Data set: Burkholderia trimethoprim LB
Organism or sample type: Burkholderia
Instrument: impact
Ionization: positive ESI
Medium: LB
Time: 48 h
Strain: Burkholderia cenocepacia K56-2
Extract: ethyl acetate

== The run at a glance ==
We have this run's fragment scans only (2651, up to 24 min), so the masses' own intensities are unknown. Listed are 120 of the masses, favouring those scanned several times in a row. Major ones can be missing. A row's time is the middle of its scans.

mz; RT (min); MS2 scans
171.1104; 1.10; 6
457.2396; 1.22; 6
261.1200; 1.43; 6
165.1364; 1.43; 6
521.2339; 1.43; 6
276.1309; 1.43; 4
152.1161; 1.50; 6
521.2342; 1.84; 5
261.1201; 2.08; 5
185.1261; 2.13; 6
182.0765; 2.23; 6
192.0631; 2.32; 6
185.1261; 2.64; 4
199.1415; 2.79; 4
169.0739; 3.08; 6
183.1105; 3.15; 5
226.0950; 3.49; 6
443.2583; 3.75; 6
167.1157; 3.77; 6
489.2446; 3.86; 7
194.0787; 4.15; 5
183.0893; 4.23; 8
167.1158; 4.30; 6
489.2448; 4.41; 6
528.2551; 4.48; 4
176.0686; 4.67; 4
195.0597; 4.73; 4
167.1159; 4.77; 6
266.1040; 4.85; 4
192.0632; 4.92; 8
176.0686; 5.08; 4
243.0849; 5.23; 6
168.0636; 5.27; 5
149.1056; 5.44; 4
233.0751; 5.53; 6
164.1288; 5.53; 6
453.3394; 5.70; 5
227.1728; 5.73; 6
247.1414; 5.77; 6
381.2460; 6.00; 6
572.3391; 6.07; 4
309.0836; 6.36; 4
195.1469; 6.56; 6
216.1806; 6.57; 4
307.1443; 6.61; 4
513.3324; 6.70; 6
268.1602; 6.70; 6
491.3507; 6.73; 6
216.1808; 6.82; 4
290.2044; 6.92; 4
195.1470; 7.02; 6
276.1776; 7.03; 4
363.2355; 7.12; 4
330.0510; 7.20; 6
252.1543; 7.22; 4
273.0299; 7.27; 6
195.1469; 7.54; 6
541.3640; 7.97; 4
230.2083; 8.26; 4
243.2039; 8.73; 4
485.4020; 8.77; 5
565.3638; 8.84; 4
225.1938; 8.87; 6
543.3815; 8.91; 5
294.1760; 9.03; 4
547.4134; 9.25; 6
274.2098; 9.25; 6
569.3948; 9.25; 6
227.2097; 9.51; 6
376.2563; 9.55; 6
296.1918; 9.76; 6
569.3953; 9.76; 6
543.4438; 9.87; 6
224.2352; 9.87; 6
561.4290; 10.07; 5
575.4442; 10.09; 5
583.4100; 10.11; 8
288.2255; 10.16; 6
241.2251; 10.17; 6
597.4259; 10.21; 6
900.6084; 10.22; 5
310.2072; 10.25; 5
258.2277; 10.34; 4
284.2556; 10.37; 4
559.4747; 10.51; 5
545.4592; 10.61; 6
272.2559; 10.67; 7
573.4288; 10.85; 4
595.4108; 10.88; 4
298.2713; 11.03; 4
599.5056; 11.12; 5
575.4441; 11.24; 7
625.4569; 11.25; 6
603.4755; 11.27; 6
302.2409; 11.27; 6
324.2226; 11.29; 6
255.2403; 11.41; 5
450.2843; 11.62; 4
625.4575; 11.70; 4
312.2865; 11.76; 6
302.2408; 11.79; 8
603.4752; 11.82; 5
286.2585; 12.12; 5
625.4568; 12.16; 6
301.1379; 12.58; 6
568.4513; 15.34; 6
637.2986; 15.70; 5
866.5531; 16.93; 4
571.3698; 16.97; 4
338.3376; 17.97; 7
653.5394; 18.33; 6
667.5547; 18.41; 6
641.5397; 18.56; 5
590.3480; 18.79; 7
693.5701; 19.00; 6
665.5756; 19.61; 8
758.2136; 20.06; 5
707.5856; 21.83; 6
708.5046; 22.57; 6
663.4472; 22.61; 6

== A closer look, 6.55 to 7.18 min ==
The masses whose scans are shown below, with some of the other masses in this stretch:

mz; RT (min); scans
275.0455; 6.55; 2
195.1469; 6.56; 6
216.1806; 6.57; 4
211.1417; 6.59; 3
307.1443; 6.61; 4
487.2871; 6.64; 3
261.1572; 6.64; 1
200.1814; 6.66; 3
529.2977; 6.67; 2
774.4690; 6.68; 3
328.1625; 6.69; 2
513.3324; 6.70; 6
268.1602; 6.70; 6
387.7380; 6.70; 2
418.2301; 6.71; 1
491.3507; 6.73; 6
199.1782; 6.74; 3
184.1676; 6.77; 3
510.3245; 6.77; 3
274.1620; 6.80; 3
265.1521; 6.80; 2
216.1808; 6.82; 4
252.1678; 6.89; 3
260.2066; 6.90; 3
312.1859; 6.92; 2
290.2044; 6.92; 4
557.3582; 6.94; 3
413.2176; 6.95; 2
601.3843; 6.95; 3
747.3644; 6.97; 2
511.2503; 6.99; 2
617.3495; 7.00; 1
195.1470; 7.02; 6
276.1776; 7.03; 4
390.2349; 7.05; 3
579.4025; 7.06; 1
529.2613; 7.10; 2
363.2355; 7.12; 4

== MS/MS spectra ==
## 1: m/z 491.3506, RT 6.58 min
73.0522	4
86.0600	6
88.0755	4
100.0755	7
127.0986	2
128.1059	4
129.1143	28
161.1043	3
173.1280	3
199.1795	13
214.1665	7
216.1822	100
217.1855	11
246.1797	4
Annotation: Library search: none. Formula candidates: C25H51N2O5S+ 0.08. Low-mass fragments fit 86.0600 C4H8NO+.

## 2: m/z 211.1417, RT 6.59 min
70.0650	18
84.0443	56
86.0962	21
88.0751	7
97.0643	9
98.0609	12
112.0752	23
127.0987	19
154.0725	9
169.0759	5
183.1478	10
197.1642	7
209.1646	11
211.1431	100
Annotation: Tentatively Cyclo(proline-leucine), CC(C)CC1NC(=O)C2CCCN2C1=O or a related isomer (C11H18N2O2, [M+H]+). Likely class: Carboxylic acids and derivatives.
Chance of each structure for C11H18N2O2 [M+H]+:
  Cyclo(proline-leucine), CC(C)CC1NC(=O)C2CCCN2C1=O 0.21
  not listed 0.79
Peak assignments:
  70.0650 = C4H8N+ (C7H11NO2 lost)
  84.0443 = C4H6NO+ (C7H13NO lost)
  86.0962 = C5H12N+ (C6H7NO2 lost)
  88.0751 = C4H10NO+ (C7H9NO lost)
  97.0643 = C6H9O+ (C5H10N2O lost)
  98.0609 = C5H8NO+ (C6H11NO lost)
  112.0752 = C6H10NO+ (C5H9NO lost)
  183.1478 = C10H19N2O+ (CO lost)
  211.1431 = precursor

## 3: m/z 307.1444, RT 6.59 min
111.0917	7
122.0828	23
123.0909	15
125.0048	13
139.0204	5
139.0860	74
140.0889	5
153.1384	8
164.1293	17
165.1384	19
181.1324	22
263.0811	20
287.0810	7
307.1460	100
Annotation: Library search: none. Formula candidates: C19H19N2O2+ 0.88. The first would be C19H18N2O2 as [M+H]+. If C19H19N2O2+: assigned product ions: 263.0811 C16H11N2O2+, 139.0860 C7H11N2O+, 123.0909 C7H11N2+, 111.0917 C6H11N2+.

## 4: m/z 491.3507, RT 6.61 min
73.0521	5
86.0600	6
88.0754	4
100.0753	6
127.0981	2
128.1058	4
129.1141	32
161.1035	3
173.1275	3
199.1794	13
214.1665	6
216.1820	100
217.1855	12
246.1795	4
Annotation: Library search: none. Formula candidates: C25H51N2O5S+ 0.09. Low-mass fragments fit 86.0600 C4H8NO+.

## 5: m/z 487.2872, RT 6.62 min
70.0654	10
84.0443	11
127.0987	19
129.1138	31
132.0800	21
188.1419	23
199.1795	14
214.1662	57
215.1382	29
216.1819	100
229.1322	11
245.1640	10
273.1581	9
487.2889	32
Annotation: Likely formula C26H38N4O5 ([M+H]+, ion C26H39N4O5+). A better scan would help confirm this.
Peak assignments:
  70.0654 = C4H8N+
  84.0443 = C4H6NO+
  127.0987 = C5H11N4+
  129.1138 = C5H13N4+
  132.0800 = C9H10N+
  188.1419 = C13H18N+
  199.1795 = C11H23N2O+
  215.1382 = C10H19N2O3+
  229.1322 = C14H17N2O+
  245.1640 = C15H21N2O+
  273.1581 = C16H21N2O2+
  487.2889 = precursor

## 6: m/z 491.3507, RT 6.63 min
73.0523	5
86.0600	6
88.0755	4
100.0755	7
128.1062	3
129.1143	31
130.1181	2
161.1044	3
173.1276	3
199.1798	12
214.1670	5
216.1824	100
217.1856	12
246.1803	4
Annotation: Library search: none. Formula candidates: C25H51N2O5S+ 0.10. Low-mass fragments fit 86.0600 C4H8NO+.

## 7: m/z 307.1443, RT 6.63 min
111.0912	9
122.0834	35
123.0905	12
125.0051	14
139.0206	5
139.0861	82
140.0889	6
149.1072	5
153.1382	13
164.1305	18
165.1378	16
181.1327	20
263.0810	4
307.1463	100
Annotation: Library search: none. Formula candidates: C19H19N2O2+ 0.86. The first would be C19H18N2O2 as [M+H]+. If C19H19N2O2+: fragment formulas: 263.0810 C16H11N2O2+, 149.1072 C9H13N2+, 139.0861 C7H11N2O+, 123.0905 C7H11N2+, 111.0912 C6H11N2+.

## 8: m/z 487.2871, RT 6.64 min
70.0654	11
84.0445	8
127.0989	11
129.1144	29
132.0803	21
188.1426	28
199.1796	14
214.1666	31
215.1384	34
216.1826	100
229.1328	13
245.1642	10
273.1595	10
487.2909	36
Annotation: Tentative composition C26H39N4O5+. A better scan would help confirm this.
Peak assignments:
  70.0654 = C4H8N+
  84.0445 = C4H6NO+
  129.1144 = C5H13N4+
  132.0803 = C9H10N+
  188.1426 = C13H18N+
  199.1796 = C11H23N2O+
  215.1384 = C10H19N2O3+
  229.1328 = C14H17N2O+
  245.1642 = C15H21N2O+
  273.1595 = C16H21N2O2+
  487.2909 = precursor

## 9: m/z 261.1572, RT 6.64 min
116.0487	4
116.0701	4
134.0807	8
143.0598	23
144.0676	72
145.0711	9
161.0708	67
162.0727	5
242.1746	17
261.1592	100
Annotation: Tentative composition C15H21N2O2+.
Peak assignments:
  116.0487 = C8H6N+ (C7H15NO2 lost)
  116.0701 = C5H10NO2+ (C10H11N lost)
  143.0598 = C9H7N2+ (C6H14O2 lost)
  161.0708 = C9H9N2O+ (C6H12O lost)
  261.1592 = precursor

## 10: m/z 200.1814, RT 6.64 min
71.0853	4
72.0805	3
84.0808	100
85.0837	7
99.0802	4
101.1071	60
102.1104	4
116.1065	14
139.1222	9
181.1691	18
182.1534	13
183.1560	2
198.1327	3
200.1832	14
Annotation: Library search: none. No confident formula.

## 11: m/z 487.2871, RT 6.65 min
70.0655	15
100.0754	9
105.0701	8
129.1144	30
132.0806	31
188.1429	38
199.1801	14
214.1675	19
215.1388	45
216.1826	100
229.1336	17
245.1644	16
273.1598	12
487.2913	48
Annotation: Likely formula C26H38N4O5 ([M+H]+, ion C26H39N4O5+). A better scan would help confirm this.
Peak assignments:
  70.0655 = C4H8N+
  100.0754 = C5H10NO+
  105.0701 = C8H9+
  129.1144 = C5H13N4+
  132.0806 = C9H10N+
  188.1429 = C13H18N+
  199.1801 = C11H23N2O+
  215.1388 = C10H19N2O3+
  229.1336 = C14H17N2O+
  245.1644 = C15H21N2O+
  273.1598 = C16H21N2O2+
  487.2913 = precursor

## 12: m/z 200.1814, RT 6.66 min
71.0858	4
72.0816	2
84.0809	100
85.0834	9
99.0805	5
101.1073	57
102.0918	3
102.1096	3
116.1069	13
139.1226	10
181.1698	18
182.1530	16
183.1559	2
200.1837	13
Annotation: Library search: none. No confident formula.

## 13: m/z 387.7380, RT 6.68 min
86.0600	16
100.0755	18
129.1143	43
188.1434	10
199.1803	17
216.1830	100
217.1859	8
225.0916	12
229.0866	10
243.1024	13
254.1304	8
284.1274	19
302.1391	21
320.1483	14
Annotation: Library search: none. No confident formula. Low-mass fragments fit 86.0600 C4H8NO+.

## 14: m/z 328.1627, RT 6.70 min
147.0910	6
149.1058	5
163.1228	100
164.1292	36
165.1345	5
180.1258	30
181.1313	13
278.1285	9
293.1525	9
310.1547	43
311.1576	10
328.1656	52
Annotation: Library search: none. Formula candidates: C18H22N3O3+ 0.33.

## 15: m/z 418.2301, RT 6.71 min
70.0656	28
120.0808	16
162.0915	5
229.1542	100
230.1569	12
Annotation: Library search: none. No confident formula. Low-mass fragments fit 120.0808 C8H10N+, 70.0656 C4H8N+. Commonly read as 120.0808 (phenylalanine immonium), 70.0656 (proline immonium), though other structures fit.

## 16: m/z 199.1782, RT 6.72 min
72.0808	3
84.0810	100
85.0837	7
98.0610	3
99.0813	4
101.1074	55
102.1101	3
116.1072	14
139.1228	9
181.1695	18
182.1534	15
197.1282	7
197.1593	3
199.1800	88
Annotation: Likely formula C11H22N2O ([M+H]+, ion C11H23N2O+).
Peak assignments:
  84.0810 = C5H10N+ (C6H13NO lost)
  99.0813 = C6H11O+ (C5H12N2 lost)
  101.1074 = C5H13N2+ (C6H10O lost)
  116.1072 = C6H14NO+ (C5H9N lost)
  139.1228 = C8H15N2+ (C3H8O lost)
  181.1695 = C11H21N2+ (H2O lost)
  182.1534 = C11H20NO+ (NH3 lost)
  199.1800 = precursor

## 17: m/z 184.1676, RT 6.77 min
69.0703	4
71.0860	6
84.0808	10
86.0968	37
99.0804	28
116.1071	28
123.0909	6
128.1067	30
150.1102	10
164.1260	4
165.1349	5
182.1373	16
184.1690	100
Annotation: Likely formula C11H21NO ([M+H]+, ion C11H22NO+).
Chance of each structure for C11H21NO [M+H]+:
  3-methyl-N-[(E)-pent-3-enyl]pentanamide, CC=CCCNC(=O)CC(C)CC 0.09
  N-pent-4-enylhexanamide, C=CCCCNC(=O)CCCCC 0.04
  not listed 0.87
Peak assignments:
  69.0703 = C5H9+ (C6H13NO lost)
  71.0860 = C5H11+ (C6H11NO lost)
  84.0808 = C5H10N+ (C6H12O lost)
  86.0968 = C5H12N+ (C6H10O lost)
  99.0804 = C6H11O+ (C5H11N lost)
  116.1071 = C6H14NO+ (C5H8 lost)
  128.1067 = C7H14NO+ (C4H8 lost)
  184.1690 = precursor

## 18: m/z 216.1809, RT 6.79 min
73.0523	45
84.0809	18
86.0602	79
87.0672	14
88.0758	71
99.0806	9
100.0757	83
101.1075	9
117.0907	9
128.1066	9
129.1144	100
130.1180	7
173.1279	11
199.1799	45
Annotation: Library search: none. Formula candidates: C9H22N5O+ 0.12. Low-mass fragments fit 101.1075 C5H13N2+.

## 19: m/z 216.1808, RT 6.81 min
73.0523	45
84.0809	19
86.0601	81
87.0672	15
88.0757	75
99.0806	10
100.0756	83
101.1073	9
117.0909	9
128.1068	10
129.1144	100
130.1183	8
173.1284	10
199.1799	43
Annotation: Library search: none. Formula candidates: C9H22N5O+ 0.33. Low-mass fragments fit 101.1073 C5H13N2+.

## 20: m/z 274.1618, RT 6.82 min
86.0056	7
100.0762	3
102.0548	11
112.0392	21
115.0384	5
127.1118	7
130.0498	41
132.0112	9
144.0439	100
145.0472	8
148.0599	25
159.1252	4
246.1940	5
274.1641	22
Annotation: Likely formula C13H23NO5 ([M+H]+, ion C13H24NO5+). Likely class: Carboxylic acids and derivatives.
Chance of each structure for C13H23NO5 [M+H]+:
  Glu-C8:0, CCCCCCCC(=O)NC(CCC(=O)O)C(=O)O 0.27
  not listed 0.73
Peak assignments:
  102.0548 = C4H8NO2+ (C9H16O3 lost)
  112.0392 = C5H6NO2+ (C8H18O3 lost)
  115.0384 = C5H7O3+ (C8H17NO2 lost)
  127.1118 = C8H15O+ (C5H9NO4 lost)
  130.0498 = C5H8NO3+ (C8H16O2 lost)
  144.0439 = C9H6NO+
  148.0599 = C5H10NO4+ (C8H14O lost)
  274.1641 = precursor

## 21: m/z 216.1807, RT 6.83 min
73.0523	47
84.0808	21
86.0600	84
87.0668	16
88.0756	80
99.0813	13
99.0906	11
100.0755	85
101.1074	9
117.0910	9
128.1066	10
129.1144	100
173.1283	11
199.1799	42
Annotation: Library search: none. Formula candidates: C9H22N5O+ 0.34. Low-mass fragments fit 101.1074 C5H13N2+, 99.0906 C5H11N2+.

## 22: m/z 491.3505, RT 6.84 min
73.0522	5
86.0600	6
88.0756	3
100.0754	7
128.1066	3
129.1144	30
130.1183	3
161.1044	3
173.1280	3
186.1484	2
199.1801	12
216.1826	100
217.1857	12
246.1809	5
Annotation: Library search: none. Formula candidates: C25H51N2O5S+ 0.09. Low-mass fragments fit 86.0600 C4H8NO+.

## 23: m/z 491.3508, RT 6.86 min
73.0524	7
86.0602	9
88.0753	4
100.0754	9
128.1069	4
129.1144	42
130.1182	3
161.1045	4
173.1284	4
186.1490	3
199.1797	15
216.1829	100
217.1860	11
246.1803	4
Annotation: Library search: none. Formula candidates: C25H51N2O5S+ 0.09. Low-mass fragments fit 86.0602 C4H8NO+.

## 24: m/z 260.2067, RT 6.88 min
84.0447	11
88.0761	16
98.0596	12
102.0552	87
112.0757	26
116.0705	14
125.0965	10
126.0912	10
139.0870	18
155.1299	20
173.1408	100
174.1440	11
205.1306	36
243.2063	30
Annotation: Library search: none. No confident formula. Low-mass fragments fit 88.0761 C4H10NO+.

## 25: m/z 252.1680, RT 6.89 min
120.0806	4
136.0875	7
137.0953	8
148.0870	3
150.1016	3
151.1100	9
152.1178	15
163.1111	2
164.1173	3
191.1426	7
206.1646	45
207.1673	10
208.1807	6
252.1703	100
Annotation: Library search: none. No confident formula.

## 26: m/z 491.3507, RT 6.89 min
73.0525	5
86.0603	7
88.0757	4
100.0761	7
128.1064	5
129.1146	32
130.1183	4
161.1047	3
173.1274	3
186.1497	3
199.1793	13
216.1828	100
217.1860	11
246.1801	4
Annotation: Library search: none. Formula candidates: C25H51N2O5S+ 0.10. Low-mass fragments fit 86.0603 C4H8NO+.

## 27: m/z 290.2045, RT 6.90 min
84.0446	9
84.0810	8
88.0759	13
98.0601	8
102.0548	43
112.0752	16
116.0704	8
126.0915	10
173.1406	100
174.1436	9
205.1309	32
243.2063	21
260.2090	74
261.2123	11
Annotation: Likely formula C13H27N3O4 ([M+H]+, ion C13H28N3O4+).
Peak assignments:
  84.0446 = C4H6NO+
  84.0810 = C5H10N+
  88.0759 = C4H10NO+
  98.0601 = C5H8NO+ (C8H20N2O3 lost)
  102.0548 = C4H8NO2+ (C9H20N2O2 lost)
  112.0752 = C6H10NO+ (C7H18N2O3 lost)
  116.0704 = C5H10NO2+ (C8H18N2O2 lost)
  126.0915 = C7H12NO+ (C6H16N2O3 lost)

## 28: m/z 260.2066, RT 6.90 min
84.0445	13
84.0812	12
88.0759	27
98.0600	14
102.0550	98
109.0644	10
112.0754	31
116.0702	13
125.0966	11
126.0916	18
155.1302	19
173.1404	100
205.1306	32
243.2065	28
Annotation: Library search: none. No confident formula. Low-mass fragments fit 88.0759 C4H10NO+, 84.0812 C5H10N+.

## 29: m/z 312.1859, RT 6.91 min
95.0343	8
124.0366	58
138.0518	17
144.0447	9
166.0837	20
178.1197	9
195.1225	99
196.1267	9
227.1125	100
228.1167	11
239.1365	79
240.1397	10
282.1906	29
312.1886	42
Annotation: Comes out with scan 27, and the two masses fit one molecule, C13H27N3O4, as [M+H]+ there and [M+Na]+ here. So this ion is probably C13H27N3NaO4+.
Peak assignments:
  95.0343 = C2H7O4+
  144.0447 = C9H6NO+
  166.0837 = C7H13NNaO2+ (C6H14N2O2 lost)
  239.1365 = C10H20N2NaO3+ (C3H7NO lost)
  312.1886 = precursor

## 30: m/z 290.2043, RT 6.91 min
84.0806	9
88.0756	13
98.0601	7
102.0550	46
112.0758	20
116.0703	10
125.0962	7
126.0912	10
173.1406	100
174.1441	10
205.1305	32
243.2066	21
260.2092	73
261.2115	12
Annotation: Likely formula C13H27N3O4 ([M+H]+, ion C13H28N3O4+).
Peak assignments:
  84.0806 = C5H10N+
  88.0756 = C4H10NO+
  98.0601 = C5H8NO+ (C8H20N2O3 lost)
  102.0550 = C4H8NO2+ (C9H20N2O2 lost)
  112.0758 = C6H10NO+ (C7H18N2O3 lost)
  116.0703 = C5H10NO2+ (C8H18N2O2 lost)
  125.0962 = C8H13O+ (C5H15N3O3 lost)
  126.0912 = C7H12NO+ (C6H16N2O3 lost)

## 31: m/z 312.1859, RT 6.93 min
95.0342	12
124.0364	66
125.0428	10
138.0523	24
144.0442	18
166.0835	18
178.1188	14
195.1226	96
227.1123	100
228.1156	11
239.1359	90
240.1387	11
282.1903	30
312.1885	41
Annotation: Appears at about the same time as scan 27, and the two masses fit one molecule, C13H27N3O4, as [M+H]+ there and [M+Na]+ here. So this ion is probably C13H27N3NaO4+.
Peak assignments:
  95.0342 = C2H7O4+
  138.0523 = C5H9NNaO2+ (C8H18N2O2 lost)
  144.0442 = C9H6NO+
  239.1359 = C10H20N2NaO3+ (C3H7NO lost)
  312.1885 = precursor

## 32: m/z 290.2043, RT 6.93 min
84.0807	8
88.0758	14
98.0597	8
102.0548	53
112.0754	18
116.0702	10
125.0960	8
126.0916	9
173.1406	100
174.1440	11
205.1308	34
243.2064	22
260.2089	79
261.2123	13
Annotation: Likely formula C13H27N3O4 ([M+H]+, ion C13H28N3O4+).
Peak assignments:
  84.0807 = C5H10N+
  88.0758 = C4H10NO+
  98.0597 = C5H8NO+ (C8H20N2O3 lost)
  102.0548 = C4H8NO2+ (C9H20N2O2 lost)
  112.0754 = C6H10NO+ (C7H18N2O3 lost)
  116.0702 = C5H10NO2+ (C8H18N2O2 lost)
  125.0960 = C8H13O+ (C5H15N3O3 lost)
  126.0916 = C7H12NO+ (C6H16N2O3 lost)

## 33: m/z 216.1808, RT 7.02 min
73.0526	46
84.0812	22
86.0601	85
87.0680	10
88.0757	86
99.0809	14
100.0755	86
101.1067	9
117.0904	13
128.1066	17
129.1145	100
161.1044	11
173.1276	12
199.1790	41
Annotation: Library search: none. Formula candidates: C9H22N5O+ 0.10. Low-mass fragments fit 101.1067 C5H13N2+.

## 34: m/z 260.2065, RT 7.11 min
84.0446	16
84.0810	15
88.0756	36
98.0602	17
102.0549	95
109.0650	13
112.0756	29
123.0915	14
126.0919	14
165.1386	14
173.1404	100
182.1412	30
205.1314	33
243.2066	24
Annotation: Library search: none. No confident formula. Low-mass fragments fit 88.0756 C4H10NO+, 84.0810 C5H10N+. Commonly read as 84.0810 (lysine or pipecolate immonium), though other structures fit.

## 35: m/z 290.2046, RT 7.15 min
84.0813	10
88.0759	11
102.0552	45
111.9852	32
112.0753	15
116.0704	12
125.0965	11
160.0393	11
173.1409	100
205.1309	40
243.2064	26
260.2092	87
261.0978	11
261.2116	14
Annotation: Likely formula C13H27N3O4 ([M+H]+, ion C13H28N3O4+).
Peak assignments:
  84.0813 = C5H10N+
  88.0759 = C4H10NO+
  102.0552 = C4H8NO2+ (C9H20N2O2 lost)
  112.0753 = C6H10NO+ (C7H18N2O3 lost)
  116.0704 = C5H10NO2+ (C8H18N2O2 lost)
  125.0965 = C8H13O+ (C5H15N3O3 lost)

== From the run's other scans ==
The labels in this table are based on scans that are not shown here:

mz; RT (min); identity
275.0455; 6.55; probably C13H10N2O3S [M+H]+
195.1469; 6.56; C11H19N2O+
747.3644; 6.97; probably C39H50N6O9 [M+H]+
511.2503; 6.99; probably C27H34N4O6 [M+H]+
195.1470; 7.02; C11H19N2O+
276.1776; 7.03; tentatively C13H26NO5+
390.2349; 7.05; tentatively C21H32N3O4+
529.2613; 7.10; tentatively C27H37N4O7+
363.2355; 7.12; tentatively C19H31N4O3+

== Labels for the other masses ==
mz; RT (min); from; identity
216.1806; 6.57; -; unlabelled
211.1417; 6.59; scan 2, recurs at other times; tentatively Cyclo(proline-leucine) or an isomer, C11H18N2O2 [M+H]+ (perhaps background, or a peak's tail)
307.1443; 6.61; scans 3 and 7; unlabelled
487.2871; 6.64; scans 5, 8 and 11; probably C26H38N4O5 [M+H]+
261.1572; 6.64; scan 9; tentatively C15H21N2O2+
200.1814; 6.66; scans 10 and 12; unlabelled
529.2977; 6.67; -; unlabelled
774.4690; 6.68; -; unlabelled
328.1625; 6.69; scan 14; unlabelled
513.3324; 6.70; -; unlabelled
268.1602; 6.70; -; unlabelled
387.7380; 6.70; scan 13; unlabelled
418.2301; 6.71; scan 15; unlabelled
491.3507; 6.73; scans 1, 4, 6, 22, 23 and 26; unlabelled
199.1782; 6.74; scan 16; probably C11H22N2O [M+H]+
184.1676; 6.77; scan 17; probably C11H21NO [M+H]+
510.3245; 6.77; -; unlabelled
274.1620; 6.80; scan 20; probably C13H23NO5 [M+H]+
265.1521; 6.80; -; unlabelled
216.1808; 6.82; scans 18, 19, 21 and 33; unlabelled
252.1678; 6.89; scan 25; unlabelled
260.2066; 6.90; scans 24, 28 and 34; unlabelled
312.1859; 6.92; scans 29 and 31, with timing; probably [M+Na]+ of the molecule that gives 290.2044 (C13H27N3O4)
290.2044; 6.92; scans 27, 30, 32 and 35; probably C13H27N3O4 [M+H]+
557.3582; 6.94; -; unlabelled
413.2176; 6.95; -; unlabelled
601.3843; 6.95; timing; probably [2M+Na]+ of the molecule that gives 290.2044 (C13H27N3O4)
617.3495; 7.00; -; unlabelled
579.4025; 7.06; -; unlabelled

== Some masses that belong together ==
- At 6.92 min, 3 masses probably come from one molecule, C13H27N3O4: 290.2044 [M+H]+, 312.1859 [M+Na]+ and 601.3843 [2M+Na]+.